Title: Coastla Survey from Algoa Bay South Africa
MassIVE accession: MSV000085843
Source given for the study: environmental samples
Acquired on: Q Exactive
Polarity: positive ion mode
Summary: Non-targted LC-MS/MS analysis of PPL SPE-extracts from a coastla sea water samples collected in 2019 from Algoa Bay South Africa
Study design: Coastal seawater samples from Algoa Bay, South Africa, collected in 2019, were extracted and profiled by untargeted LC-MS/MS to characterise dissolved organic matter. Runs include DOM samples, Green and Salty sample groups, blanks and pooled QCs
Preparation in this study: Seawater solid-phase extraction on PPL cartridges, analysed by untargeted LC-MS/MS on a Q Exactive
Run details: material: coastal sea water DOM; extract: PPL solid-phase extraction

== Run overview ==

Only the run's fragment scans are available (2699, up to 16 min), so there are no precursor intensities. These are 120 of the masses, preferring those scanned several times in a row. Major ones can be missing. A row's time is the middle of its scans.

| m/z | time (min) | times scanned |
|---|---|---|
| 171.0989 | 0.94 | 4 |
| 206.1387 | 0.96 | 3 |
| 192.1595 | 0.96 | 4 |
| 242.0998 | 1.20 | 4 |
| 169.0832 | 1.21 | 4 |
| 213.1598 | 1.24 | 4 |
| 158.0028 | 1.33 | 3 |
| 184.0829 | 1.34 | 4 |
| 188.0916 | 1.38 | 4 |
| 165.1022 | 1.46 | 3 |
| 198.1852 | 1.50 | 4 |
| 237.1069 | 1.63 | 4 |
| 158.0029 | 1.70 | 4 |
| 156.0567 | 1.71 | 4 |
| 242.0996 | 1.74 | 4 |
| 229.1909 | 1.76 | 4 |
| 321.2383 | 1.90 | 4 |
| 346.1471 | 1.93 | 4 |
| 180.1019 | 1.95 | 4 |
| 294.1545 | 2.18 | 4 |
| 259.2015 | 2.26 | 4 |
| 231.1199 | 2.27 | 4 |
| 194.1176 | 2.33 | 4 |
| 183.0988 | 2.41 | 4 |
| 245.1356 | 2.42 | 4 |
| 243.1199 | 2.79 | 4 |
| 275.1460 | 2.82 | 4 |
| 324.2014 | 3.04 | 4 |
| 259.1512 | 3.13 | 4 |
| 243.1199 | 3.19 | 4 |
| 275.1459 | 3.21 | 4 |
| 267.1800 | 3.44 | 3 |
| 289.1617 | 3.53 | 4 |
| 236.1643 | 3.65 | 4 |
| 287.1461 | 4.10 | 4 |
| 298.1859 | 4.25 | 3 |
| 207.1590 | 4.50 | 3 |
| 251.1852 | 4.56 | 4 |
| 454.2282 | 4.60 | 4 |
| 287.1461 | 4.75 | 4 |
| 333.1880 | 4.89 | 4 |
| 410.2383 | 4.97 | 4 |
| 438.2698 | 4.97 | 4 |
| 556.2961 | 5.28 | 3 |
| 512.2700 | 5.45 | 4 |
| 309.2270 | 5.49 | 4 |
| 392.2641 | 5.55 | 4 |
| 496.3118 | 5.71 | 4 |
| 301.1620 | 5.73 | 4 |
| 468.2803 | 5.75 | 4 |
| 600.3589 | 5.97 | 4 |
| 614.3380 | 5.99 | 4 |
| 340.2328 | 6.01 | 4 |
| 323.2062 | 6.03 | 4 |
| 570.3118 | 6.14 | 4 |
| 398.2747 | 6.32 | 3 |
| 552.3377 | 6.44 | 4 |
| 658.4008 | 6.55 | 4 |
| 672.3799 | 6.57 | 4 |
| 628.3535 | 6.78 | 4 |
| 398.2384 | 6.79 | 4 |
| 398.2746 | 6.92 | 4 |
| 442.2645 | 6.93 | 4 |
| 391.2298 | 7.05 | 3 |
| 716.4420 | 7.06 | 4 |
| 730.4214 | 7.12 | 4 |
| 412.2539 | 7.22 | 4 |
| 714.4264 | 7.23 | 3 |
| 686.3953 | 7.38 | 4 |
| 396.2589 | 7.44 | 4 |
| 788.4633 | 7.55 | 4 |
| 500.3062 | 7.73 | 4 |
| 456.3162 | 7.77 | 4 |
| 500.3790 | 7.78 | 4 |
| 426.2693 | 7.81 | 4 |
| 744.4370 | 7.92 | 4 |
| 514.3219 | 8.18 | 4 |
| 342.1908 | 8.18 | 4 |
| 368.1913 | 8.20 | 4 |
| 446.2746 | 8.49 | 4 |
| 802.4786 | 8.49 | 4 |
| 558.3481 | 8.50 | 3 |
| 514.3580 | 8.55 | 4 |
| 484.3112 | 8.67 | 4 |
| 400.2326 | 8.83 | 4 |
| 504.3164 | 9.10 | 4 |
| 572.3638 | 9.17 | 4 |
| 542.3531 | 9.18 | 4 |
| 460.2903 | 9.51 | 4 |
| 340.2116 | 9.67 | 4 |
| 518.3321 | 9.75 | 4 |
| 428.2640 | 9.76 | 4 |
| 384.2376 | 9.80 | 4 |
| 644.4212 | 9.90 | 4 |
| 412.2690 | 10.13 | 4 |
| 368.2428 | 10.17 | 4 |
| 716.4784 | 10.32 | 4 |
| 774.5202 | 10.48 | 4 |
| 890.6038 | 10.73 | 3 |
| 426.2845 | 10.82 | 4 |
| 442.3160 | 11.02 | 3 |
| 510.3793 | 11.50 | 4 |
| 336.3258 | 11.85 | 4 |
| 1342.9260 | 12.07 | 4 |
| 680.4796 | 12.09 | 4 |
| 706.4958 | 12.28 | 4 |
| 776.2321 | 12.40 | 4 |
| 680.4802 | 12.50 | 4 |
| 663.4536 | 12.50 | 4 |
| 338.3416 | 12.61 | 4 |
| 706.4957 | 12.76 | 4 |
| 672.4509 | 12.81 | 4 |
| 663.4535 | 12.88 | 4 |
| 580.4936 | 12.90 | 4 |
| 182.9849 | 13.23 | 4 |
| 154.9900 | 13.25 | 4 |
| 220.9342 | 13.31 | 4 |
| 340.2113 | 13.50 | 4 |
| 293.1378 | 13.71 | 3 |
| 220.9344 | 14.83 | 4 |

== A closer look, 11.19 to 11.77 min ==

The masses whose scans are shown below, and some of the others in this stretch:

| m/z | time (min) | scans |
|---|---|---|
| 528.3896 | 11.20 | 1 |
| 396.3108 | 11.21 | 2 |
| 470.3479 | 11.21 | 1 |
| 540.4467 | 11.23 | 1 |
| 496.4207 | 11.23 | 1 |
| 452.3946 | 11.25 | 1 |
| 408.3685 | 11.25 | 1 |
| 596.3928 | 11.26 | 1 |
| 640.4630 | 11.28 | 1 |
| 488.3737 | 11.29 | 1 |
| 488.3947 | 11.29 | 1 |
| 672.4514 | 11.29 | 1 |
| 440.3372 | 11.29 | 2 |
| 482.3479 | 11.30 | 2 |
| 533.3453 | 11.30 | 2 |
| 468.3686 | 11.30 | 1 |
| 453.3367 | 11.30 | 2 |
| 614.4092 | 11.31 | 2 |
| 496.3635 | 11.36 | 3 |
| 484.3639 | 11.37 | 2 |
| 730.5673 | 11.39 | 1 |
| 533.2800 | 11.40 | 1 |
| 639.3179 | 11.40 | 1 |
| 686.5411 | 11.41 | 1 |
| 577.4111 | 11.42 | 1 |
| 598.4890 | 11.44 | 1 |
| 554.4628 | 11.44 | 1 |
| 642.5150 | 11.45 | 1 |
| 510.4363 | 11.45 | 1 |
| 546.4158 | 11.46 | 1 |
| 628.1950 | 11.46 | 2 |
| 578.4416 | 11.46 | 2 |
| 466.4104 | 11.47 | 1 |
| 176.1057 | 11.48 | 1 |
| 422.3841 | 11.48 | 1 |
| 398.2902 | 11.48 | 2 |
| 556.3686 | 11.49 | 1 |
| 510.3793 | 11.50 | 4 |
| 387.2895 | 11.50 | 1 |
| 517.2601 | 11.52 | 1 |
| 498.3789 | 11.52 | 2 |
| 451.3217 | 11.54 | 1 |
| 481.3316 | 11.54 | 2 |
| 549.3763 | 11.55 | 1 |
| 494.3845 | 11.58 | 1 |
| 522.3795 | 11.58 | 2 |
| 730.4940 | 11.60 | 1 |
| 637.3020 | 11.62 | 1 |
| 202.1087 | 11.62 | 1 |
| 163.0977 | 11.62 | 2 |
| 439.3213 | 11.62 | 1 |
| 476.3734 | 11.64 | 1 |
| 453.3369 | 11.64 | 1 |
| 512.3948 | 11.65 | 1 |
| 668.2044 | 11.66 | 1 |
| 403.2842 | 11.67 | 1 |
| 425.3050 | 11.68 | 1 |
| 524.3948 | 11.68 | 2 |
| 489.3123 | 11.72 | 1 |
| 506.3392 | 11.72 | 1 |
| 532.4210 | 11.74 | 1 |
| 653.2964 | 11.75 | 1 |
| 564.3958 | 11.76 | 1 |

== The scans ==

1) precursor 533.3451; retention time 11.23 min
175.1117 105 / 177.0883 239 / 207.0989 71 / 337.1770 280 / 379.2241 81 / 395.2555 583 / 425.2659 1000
Tentative composition C29H50NaO7+. This ion alone may not settle the call.

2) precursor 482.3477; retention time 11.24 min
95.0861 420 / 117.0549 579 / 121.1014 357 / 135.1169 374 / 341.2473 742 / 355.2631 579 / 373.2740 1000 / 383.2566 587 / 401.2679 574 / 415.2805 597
Tentative composition C27H48NO6+. Confidence 0.67.
Peaks:
95.0861 C7H11+
117.0549 C5H9O3+
121.1014 C9H13+
135.1169 C10H15+
355.2631 C24H35O2+
373.2740 C24H37O3+

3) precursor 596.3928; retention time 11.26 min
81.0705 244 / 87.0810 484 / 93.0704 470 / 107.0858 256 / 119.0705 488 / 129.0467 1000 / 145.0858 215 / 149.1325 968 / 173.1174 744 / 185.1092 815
By mass alone: 173.1174 C9H17O3+, 149.1325 C11H17+, 145.0858 C7H13O3+, 119.0705 C5H11O3+, 107.0858 C8H11+, 93.0704 C7H9+, 87.0810 C5H11O+. Ranked ion formulas (unconfirmed): C29H59NO9P+ 0.49.

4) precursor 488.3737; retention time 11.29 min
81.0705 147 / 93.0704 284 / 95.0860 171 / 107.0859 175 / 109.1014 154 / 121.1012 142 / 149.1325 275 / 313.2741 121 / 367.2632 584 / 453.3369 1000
Tentative composition C30H50NO4+. Confidence 0.81.
Peaks:
81.0705 C6H9+
93.0704 C7H9+
95.0860 C7H11+
107.0859 C8H11+
109.1014 C8H13+
121.1012 C9H13+
149.1325 C11H17+
313.2741 C19H37O3+
453.3369 C30H45O3+

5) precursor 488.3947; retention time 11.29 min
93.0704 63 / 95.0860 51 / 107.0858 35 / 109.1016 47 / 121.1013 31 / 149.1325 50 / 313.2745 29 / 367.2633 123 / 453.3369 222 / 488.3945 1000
By mass alone: 149.1325 C11H17+, 121.1013 C9H13+, 109.1016 C8H13+, 107.0858 C8H11+, 95.0860 C7H11+, 93.0704 C7H9+.

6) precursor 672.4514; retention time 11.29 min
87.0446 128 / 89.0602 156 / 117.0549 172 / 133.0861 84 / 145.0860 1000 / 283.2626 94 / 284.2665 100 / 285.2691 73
Tentative composition C32H66NO13+. The call may need more than this one scan. Confidence 0.61.
Peaks:
87.0446 C4H7O2+
89.0602 C4H9O2+
117.0549 C5H9O3+
133.0861 C6H13O3+
145.0860 C7H13O3+

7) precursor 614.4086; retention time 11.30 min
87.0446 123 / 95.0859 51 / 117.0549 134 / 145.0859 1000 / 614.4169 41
By mass alone: 145.0859 C7H13O3+, 117.0549 C5H9O3+, 95.0859 C7H11+, 87.0446 C4H7O2+.

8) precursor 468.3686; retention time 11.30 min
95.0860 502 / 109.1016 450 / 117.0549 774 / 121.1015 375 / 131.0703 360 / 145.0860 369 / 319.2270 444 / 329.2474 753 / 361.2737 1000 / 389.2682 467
Ranked ion formulas (unconfirmed): C27H50NO5+ 0.54. Under C27H50NO5+: assigned product ions: 145.0860 C7H13O3+, 131.0703 C6H11O3+, 121.1015 C9H13+, 117.0549 C5H9O3+, 109.1016 C8H13+, 95.0860 C7H11+.

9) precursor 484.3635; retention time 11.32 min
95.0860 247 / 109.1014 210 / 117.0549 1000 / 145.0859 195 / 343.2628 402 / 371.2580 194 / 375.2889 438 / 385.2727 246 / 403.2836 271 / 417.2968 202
Ion C27H50NO6+, likely [M+NH4]+ of C27H46O6; structure open. A better scan would help confirm this. Confidence 0.88.
Peaks:
95.0860 C7H11+
109.1014 C8H13+
117.0549 C5H9O3+
145.0859 C7H13O3+
371.2580 C24H35O3+
375.2889 C24H39O3+

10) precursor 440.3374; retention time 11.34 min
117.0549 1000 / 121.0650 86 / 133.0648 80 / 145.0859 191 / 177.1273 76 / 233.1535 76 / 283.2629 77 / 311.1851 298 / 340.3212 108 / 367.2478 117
Ion C25H46NO5+, likely [M+NH4]+ of C25H42O5; structure open. Confidence 0.97.
Peaks:
117.0549 C5H9O3+
121.0650 C8H9O+
133.0648 C9H9O+
145.0859 C7H13O3+
177.1273 C12H17O+
233.1535 C15H21O2+
283.2629 C18H35O2+
311.1851 C17H27O5+
340.3212 C21H42NO2+
367.2478 C21H35O5+

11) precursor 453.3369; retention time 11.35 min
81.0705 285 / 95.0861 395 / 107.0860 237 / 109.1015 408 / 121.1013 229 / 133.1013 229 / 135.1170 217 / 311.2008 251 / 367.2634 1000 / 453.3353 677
Composition C30H45O3+; not identified further. Confidence 1.00.
Peaks:
81.0705 C6H9+
95.0861 C7H11+
107.0860 C8H11+
109.1015 C8H13+
121.1013 C9H13+
133.1013 C10H13+
135.1170 C10H15+
311.2008 C21H27O2+
367.2634 C25H35O2+
453.3353 C30H45O3+ (precursor)

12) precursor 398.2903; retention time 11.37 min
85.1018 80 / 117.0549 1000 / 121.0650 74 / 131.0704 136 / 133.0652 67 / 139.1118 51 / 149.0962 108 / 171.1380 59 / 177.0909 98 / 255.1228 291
Ion C22H40NO5+, likely [M+NH4]+ of C22H36O5; structure open. Confidence 0.95.
Peaks:
85.1018 C6H13+
117.0549 C5H9O3+
121.0650 C8H9O+
131.0704 C6H11O3+
133.0652 C9H9O+
139.1118 C9H15O+
149.0962 C10H13O+
171.1380 C10H19O2+
177.0909 C11H13O2+
255.1228 C13H19O5+

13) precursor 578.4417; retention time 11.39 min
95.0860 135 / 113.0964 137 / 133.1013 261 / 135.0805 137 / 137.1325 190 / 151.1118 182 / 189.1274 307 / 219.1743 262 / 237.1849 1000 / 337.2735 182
Ion C34H60NO6+, likely [M+NH4]+ of C34H56O6; structure open. Confidence 0.81.
Peaks:
95.0860 C7H11+
113.0964 C7H13O+
133.1013 C10H13+
135.0805 C9H11O+
137.1325 C10H17+
151.1118 C10H15O+
189.1274 C13H17O+
219.1743 C15H23O+
237.1849 C15H25O2+
337.2735 C21H37O3+

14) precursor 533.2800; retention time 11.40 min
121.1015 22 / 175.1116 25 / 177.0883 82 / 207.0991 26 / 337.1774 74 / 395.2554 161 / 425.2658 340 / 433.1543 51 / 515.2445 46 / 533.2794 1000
By mass alone: 121.1015 C9H13+.

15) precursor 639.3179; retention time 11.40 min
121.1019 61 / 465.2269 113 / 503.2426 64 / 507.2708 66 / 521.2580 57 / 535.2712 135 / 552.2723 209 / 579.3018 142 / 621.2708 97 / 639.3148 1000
No confident match or formula.

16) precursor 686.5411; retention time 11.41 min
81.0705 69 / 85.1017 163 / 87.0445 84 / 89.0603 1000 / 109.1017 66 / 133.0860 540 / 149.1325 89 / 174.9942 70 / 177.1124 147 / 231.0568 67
By mass alone: 149.1325 C11H17+, 133.0860 C6H13O3+, 109.1017 C8H13+, 89.0603 C4H9O2+, 87.0445 C4H7O2+, 85.1017 C6H13+.

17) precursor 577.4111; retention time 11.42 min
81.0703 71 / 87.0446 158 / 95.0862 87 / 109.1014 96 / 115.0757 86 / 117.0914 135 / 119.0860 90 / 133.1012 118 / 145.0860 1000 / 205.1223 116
By mass alone: 145.0860 C7H13O3+, 133.1012 C10H13+, 119.0860 C9H11+, 117.0914 C6H13O2+, 115.0757 C6H11O2+, 109.1014 C8H13+, 95.0862 C7H11+, 87.0446 C4H7O2+, 81.0703 C6H9+. Ranked ion formulas (unconfirmed): C34H57O7+ 0.31.

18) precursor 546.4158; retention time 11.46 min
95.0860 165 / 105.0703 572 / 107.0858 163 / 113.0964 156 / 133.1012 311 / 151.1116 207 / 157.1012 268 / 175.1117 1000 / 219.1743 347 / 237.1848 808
Ion C33H56NO5+, likely [M+NH4]+ of C33H52O5; structure open. Confidence 0.82.
Peaks:
95.0860 C7H11+
105.0703 C8H9+
107.0858 C8H11+
113.0964 C7H13O+
133.1012 C10H13+
151.1116 C10H15O+
157.1012 C12H13+
175.1117 C12H15O+
219.1743 C15H23O+
237.1848 C15H25O2+

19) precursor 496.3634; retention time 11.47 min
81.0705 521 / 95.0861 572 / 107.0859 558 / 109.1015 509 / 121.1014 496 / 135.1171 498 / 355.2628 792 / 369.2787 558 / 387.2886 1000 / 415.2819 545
Ion C28H50NO6+, likely [M+NH4]+ of C28H46O6; structure open. Confidence 0.87.
Peaks:
81.0705 C6H9+
95.0861 C7H11+
107.0859 C8H11+
109.1015 C8H13+
121.1014 C9H13+
135.1171 C10H15+
369.2787 C25H37O2+

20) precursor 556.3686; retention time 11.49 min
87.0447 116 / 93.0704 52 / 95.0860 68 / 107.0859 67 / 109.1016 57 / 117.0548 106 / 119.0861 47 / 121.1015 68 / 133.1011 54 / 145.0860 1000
Ranked ion formulas (unconfirmed): C26H54NO11+ 0.73. The first would be C26H50O11 as [M+NH4]+. Under C26H54NO11+: assigned ions: 145.0860 C7H13O3+, 133.1011 C10H13+, 121.1015 C9H13+, 119.0861 C9H11+, 117.0548 C5H9O3+, 109.1016 C8H13+, 107.0859 C8H11+, 95.0860 C7H11+, 93.0704 C7H9+, 87.0447 C4H7O2+.

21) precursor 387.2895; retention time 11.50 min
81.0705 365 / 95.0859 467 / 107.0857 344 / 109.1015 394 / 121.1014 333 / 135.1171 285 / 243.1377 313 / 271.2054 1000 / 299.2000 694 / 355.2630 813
Tentative composition C25H39O3+. Confidence 0.89.
Peaks:
81.0705 C6H9+
95.0859 C7H11+
107.0857 C8H11+
109.1015 C8H13+
121.1014 C9H13+
135.1171 C10H15+
243.1377 C16H19O2+
271.2054 C19H27O+
355.2630 C24H35O2+

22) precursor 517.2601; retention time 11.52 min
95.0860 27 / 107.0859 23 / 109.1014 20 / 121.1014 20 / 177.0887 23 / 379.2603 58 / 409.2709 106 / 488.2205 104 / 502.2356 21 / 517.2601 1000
By mass alone: 121.1014 C9H13+, 109.1014 C8H13+, 107.0859 C8H11+, 95.0860 C7H11+.

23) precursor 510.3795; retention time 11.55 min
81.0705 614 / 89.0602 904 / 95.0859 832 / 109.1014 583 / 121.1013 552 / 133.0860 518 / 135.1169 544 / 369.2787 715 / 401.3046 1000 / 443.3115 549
Ion C29H52NO6+, likely [M+NH4]+ of C29H48O6; structure open. Confidence 0.90.
Peaks:
81.0705 C6H9+
95.0859 C7H11+
109.1014 C8H13+
121.1013 C9H13+
135.1169 C10H15+
401.3046 C26H41O3+

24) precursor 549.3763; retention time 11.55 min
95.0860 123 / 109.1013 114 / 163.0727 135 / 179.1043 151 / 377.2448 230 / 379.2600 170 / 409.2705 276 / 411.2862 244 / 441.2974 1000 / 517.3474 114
By mass alone: 109.1013 C8H13+, 95.0860 C7H11+.

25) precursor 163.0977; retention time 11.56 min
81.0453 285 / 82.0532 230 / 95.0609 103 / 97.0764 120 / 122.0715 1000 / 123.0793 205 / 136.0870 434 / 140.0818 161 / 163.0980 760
Composition C8H11N4+; not identified further. Confidence 1.00.
Peaks:
81.0453 C4H5N2+
95.0609 C5H7N2+
97.0764 C5H9N2+
122.0715 C6H8N3+
123.0793 C6H9N3+•
136.0870 C7H10N3+
163.0980 C8H11N4+ (precursor)

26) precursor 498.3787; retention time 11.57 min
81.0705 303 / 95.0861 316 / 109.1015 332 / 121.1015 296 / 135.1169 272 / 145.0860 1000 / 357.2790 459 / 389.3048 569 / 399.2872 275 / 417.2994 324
Ion C28H52NO6+, likely [M+NH4]+ of C28H48O6; structure open. Confidence 0.85.
Peaks:
81.0705 C6H9+
95.0861 C7H11+
109.1015 C8H13+
121.1015 C9H13+
135.1169 C10H15+
145.0860 C7H13O3+
389.3048 C25H41O3+

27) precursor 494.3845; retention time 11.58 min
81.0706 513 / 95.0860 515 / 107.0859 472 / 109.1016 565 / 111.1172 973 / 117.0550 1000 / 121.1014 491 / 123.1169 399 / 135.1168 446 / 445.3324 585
Composition C29H52NO5+; not identified further. Confidence 0.98.
Peaks:
81.0706 C6H9+
95.0860 C7H11+
107.0859 C8H11+
109.1016 C8H13+
111.1172 C8H15+
117.0550 C5H9O3+
121.1014 C9H13+
123.1169 C9H15+
135.1168 C10H15+
445.3324 C28H45O4+

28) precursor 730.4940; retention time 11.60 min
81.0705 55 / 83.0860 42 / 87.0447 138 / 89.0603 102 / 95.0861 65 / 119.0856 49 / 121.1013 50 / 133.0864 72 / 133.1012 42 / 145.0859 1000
Ranked ion formulas (unconfirmed): C35H72NO14+ 0.56. The first would be C35H68O14 as [M+NH4]+. Under C35H72NO14+: assigned product ions: 145.0859 C7H13O3+, 133.1012 C10H13+, 133.0864 C6H13O3+, 121.1013 C9H13+, 119.0856 C9H11+, 95.0861 C7H11+, 89.0603 C4H9O2+, 87.0447 C4H7O2+, 83.0860 C6H11+, 81.0705 C6H9+.

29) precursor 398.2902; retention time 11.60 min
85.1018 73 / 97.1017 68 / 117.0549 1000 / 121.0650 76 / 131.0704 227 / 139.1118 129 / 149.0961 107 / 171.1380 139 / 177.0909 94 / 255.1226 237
Ion C22H40NO5+, likely [M+NH4]+ of C22H36O5; structure open. Confidence 0.94.
Peaks:
85.1018 C6H13+
97.1017 C7H13+
117.0549 C5H9O3+
121.0650 C8H9O+
131.0704 C6H11O3+
139.1118 C9H15O+
149.0961 C10H13O+
171.1380 C10H19O2+
177.0909 C11H13O2+
255.1226 C13H19O5+

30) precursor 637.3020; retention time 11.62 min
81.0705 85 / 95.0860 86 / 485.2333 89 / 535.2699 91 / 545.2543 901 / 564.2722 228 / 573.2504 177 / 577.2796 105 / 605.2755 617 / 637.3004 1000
Ion C37H41N4O6+, likely [M+H]+ of C37H40N4O6; structure open. Confidence 0.96. Likely class: Tetrapyrroles and derivatives.
Peaks:
81.0705 C6H9+
95.0860 C7H11+
535.2699 C33H35N4O3+
545.2543 C34H33N4O3+
573.2504 C35H33N4O4+
605.2755 C36H37N4O5+
637.3004 C37H41N4O6+ (precursor)

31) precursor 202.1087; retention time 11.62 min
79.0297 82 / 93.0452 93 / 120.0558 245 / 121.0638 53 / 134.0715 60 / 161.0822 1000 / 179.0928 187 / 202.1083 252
Composition C10H12N5+; not identified further. Confidence 0.99.
Peaks:
79.0297 C4H3N2+
93.0452 C5H5N2+
120.0558 C6H6N3+
134.0715 C7H8N3+
161.0822 C8H9N4+
202.1083 C10H12N5+ (precursor)

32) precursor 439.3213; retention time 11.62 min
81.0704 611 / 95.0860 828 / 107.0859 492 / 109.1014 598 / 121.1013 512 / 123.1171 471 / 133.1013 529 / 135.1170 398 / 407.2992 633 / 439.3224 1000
Composition C29H43O3+; not identified further. Confidence 0.99.
Peaks:
81.0704 C6H9+
95.0860 C7H11+
107.0859 C8H11+
109.1014 C8H13+
121.1013 C9H13+
123.1171 C9H15+
133.1013 C10H13+
135.1170 C10H15+
439.3224 C29H43O3+ (precursor)

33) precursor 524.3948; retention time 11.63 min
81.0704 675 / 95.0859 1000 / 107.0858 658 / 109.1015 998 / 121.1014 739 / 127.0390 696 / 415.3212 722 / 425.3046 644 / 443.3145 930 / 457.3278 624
Ion C30H54NO6+, likely [M+NH4]+ of C30H50O6; structure open. Confidence 0.90.
Peaks:
81.0704 C6H9+
95.0859 C7H11+
107.0858 C8H11+
109.1015 C8H13+
121.1014 C9H13+
127.0390 C6H7O3+
415.3212 C27H43O3+
425.3046 C28H41O3+

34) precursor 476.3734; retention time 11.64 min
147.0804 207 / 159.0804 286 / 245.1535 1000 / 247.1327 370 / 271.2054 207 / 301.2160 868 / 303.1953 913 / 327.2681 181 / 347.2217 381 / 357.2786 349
Composition C29H50NO4+; not identified further. Confidence 0.94.
Peaks:
147.0804 C10H11O+
159.0804 C11H11O+
245.1535 C16H21O2+
247.1327 C15H19O3+
271.2054 C19H27O+
301.2160 C20H29O2+
303.1953 C19H27O3+
327.2681 C23H35O+
347.2217 C21H31O4+
357.2786 C24H37O2+

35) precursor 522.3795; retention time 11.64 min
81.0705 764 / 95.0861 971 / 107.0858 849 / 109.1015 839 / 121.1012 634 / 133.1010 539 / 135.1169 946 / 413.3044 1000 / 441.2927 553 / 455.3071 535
Ion C30H52NO6+, likely [M+NH4]+ of C30H48O6; structure open. Confidence 0.85.
Peaks:
81.0705 C6H9+
95.0861 C7H11+
107.0858 C8H11+
109.1015 C8H13+
121.1012 C9H13+
133.1010 C10H13+
135.1169 C10H15+

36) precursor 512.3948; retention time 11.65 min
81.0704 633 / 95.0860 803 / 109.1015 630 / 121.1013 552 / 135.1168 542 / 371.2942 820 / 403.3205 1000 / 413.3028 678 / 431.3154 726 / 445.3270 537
Tentative composition C29H54NO6+. Confidence 0.83.
Peaks:
81.0704 C6H9+
95.0860 C7H11+
109.1015 C8H13+
121.1013 C9H13+
135.1168 C10H15+
403.3205 C26H43O3+
431.3154 C27H43O4+

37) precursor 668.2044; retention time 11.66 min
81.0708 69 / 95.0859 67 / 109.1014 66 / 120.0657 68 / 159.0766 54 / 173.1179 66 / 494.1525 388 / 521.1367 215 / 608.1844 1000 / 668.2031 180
Losses from the precursor: C2H4O2 to 608.1844. By mass alone: 173.1179 C9H17O3+, 159.0766 C6H11N2O3+, 120.0657 C4H10NO3+, 109.1014 C8H13+, 95.0859 C7H11+.

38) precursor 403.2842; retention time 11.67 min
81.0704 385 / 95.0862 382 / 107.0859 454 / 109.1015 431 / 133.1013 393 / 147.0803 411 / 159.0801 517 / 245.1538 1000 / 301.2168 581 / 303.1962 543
Composition C25H39O4+; not identified further. Confidence 0.93.
Peaks:
81.0704 C6H9+
95.0862 C7H11+
107.0859 C8H11+
109.1015 C8H13+
133.1013 C10H13+
147.0803 C10H11O+
159.0801 C11H11O+
245.1538 C16H21O2+
301.2168 C20H29O2+
303.1962 C19H27O3+

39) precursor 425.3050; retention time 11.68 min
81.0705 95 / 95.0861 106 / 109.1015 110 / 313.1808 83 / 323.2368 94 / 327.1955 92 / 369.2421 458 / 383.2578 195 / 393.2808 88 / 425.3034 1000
Composition C28H41O3+; not identified further. Confidence 0.98.
Peaks:
81.0705 C6H9+
95.0861 C7H11+
109.1015 C8H13+
313.1808 C20H25O3+
323.2368 C23H31O+
327.1955 C21H27O3+
369.2421 C24H33O3+
383.2578 C25H35O3+
425.3034 C28H41O3+ (precursor)

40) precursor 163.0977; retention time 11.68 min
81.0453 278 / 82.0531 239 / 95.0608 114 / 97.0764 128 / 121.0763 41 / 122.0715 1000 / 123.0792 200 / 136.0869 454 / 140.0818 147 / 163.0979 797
Composition C8H11N4+; not identified further. Confidence 1.00.
Peaks:
81.0453 C4H5N2+
95.0608 C5H7N2+
97.0764 C5H9N2+
121.0763 C7H9N2+
122.0715 C6H8N3+
123.0792 C6H9N3+•
136.0869 C7H10N3+
163.0979 C8H11N4+ (precursor)

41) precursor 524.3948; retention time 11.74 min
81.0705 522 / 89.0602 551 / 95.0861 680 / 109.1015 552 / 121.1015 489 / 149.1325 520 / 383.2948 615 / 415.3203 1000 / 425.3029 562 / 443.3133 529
Ion C30H54NO6+, likely [M+NH4]+ of C30H50O6; structure open. Confidence 0.90.
Peaks:
81.0705 C6H9+
95.0861 C7H11+
109.1015 C8H13+
121.1015 C9H13+
149.1325 C11H17+
415.3203 C27H43O3+

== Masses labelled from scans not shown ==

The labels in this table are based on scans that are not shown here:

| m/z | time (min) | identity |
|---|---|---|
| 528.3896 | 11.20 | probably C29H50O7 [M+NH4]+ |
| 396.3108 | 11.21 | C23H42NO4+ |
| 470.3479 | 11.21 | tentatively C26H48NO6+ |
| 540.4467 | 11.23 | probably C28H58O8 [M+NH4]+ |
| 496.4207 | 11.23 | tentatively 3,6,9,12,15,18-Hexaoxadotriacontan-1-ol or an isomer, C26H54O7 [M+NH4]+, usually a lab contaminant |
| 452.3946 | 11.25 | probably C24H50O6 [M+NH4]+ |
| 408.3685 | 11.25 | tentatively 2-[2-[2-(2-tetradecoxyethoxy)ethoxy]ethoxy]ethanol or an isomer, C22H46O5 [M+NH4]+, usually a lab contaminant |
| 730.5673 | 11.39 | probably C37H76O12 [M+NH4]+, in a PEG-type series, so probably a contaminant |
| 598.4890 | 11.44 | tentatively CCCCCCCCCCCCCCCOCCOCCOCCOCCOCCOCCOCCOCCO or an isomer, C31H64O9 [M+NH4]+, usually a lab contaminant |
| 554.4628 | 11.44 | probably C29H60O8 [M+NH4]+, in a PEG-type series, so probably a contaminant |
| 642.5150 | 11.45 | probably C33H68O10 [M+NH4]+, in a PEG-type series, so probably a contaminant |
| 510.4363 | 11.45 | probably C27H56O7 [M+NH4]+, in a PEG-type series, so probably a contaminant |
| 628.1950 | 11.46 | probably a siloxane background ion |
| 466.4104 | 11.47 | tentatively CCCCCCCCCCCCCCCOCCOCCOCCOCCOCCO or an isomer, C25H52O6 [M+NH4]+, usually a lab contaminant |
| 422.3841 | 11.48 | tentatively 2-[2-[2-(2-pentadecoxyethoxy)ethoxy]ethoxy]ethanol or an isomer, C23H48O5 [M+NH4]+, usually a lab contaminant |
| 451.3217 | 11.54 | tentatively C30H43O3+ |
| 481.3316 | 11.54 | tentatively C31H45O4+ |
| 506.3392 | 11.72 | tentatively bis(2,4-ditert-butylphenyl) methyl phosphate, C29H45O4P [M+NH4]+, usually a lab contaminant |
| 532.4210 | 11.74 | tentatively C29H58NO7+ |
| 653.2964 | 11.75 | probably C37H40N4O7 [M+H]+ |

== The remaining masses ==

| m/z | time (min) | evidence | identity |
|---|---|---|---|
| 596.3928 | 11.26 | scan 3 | no label |
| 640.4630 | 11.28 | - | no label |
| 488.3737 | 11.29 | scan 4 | tentatively C30H50NO4+ |
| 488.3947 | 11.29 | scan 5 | no label |
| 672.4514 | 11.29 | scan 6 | tentatively C32H66NO13+ |
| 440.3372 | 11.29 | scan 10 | probably C25H42O5 [M+NH4]+ |
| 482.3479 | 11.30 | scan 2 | tentatively C27H48NO6+ |
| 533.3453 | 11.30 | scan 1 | tentatively C29H50NaO7+ |
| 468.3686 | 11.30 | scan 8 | no label |
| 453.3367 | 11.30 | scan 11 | C30H45O3+ |
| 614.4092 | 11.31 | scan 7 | no label |
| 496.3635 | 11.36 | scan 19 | probably C28H46O6 [M+NH4]+ |
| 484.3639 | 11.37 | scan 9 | probably C27H46O6 [M+NH4]+ |
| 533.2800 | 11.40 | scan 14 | no label |
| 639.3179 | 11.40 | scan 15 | no label |
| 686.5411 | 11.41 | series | likely an ethoxylated polymer, one of a series 44.026 Da apart in neutral mass |
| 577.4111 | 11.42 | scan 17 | no label |
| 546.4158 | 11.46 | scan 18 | probably C33H52O5 [M+NH4]+ |
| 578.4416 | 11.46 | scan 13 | probably C34H56O6 [M+NH4]+ |
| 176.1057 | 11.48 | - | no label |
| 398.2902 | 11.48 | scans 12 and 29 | probably C22H36O5 [M+NH4]+, in a PEG-type series, so probably a contaminant |
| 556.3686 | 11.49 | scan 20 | no label |
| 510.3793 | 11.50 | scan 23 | probably C29H48O6 [M+NH4]+ |
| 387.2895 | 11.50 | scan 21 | tentatively C25H39O3+ |
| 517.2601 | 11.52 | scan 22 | no label |
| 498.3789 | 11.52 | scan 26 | probably C28H48O6 [M+NH4]+ |
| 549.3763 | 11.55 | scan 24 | no label |
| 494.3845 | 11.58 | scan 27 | C29H52NO5+ |
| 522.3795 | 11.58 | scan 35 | probably C30H48O6 [M+NH4]+ |
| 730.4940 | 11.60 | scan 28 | no label |
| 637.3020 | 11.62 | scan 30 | probably C37H40N4O6 [M+H]+ |
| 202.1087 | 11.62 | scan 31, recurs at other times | C10H12N5+ (perhaps background, or a peak's tail) |
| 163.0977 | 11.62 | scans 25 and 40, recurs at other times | C8H11N4+ (perhaps background, or a peak's tail) |
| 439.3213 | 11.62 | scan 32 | C29H43O3+ |
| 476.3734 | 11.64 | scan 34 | C29H50NO4+ |
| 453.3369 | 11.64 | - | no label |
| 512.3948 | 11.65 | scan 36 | tentatively C29H54NO6+ |
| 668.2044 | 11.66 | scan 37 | no label |
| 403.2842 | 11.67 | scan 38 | C25H39O4+ |
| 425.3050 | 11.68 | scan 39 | C28H41O3+ |
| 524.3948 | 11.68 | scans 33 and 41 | probably C30H50O6 [M+NH4]+ |
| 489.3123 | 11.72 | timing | probably [M+H]+ of the molecule that gives 506.3392 (tentatively bis(2,4-ditert-butylphenyl) methyl phosphate), usually a lab contaminant |
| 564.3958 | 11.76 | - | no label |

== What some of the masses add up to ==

- At 11.72 min, 2 masses probably come from one molecule, tentatively bis(2,4-ditert-butylphenyl) methyl phosphate (C29H45O4P), usually a lab contaminant: 506.3392 [M+NH4]+ and 489.3123 [M+H]+.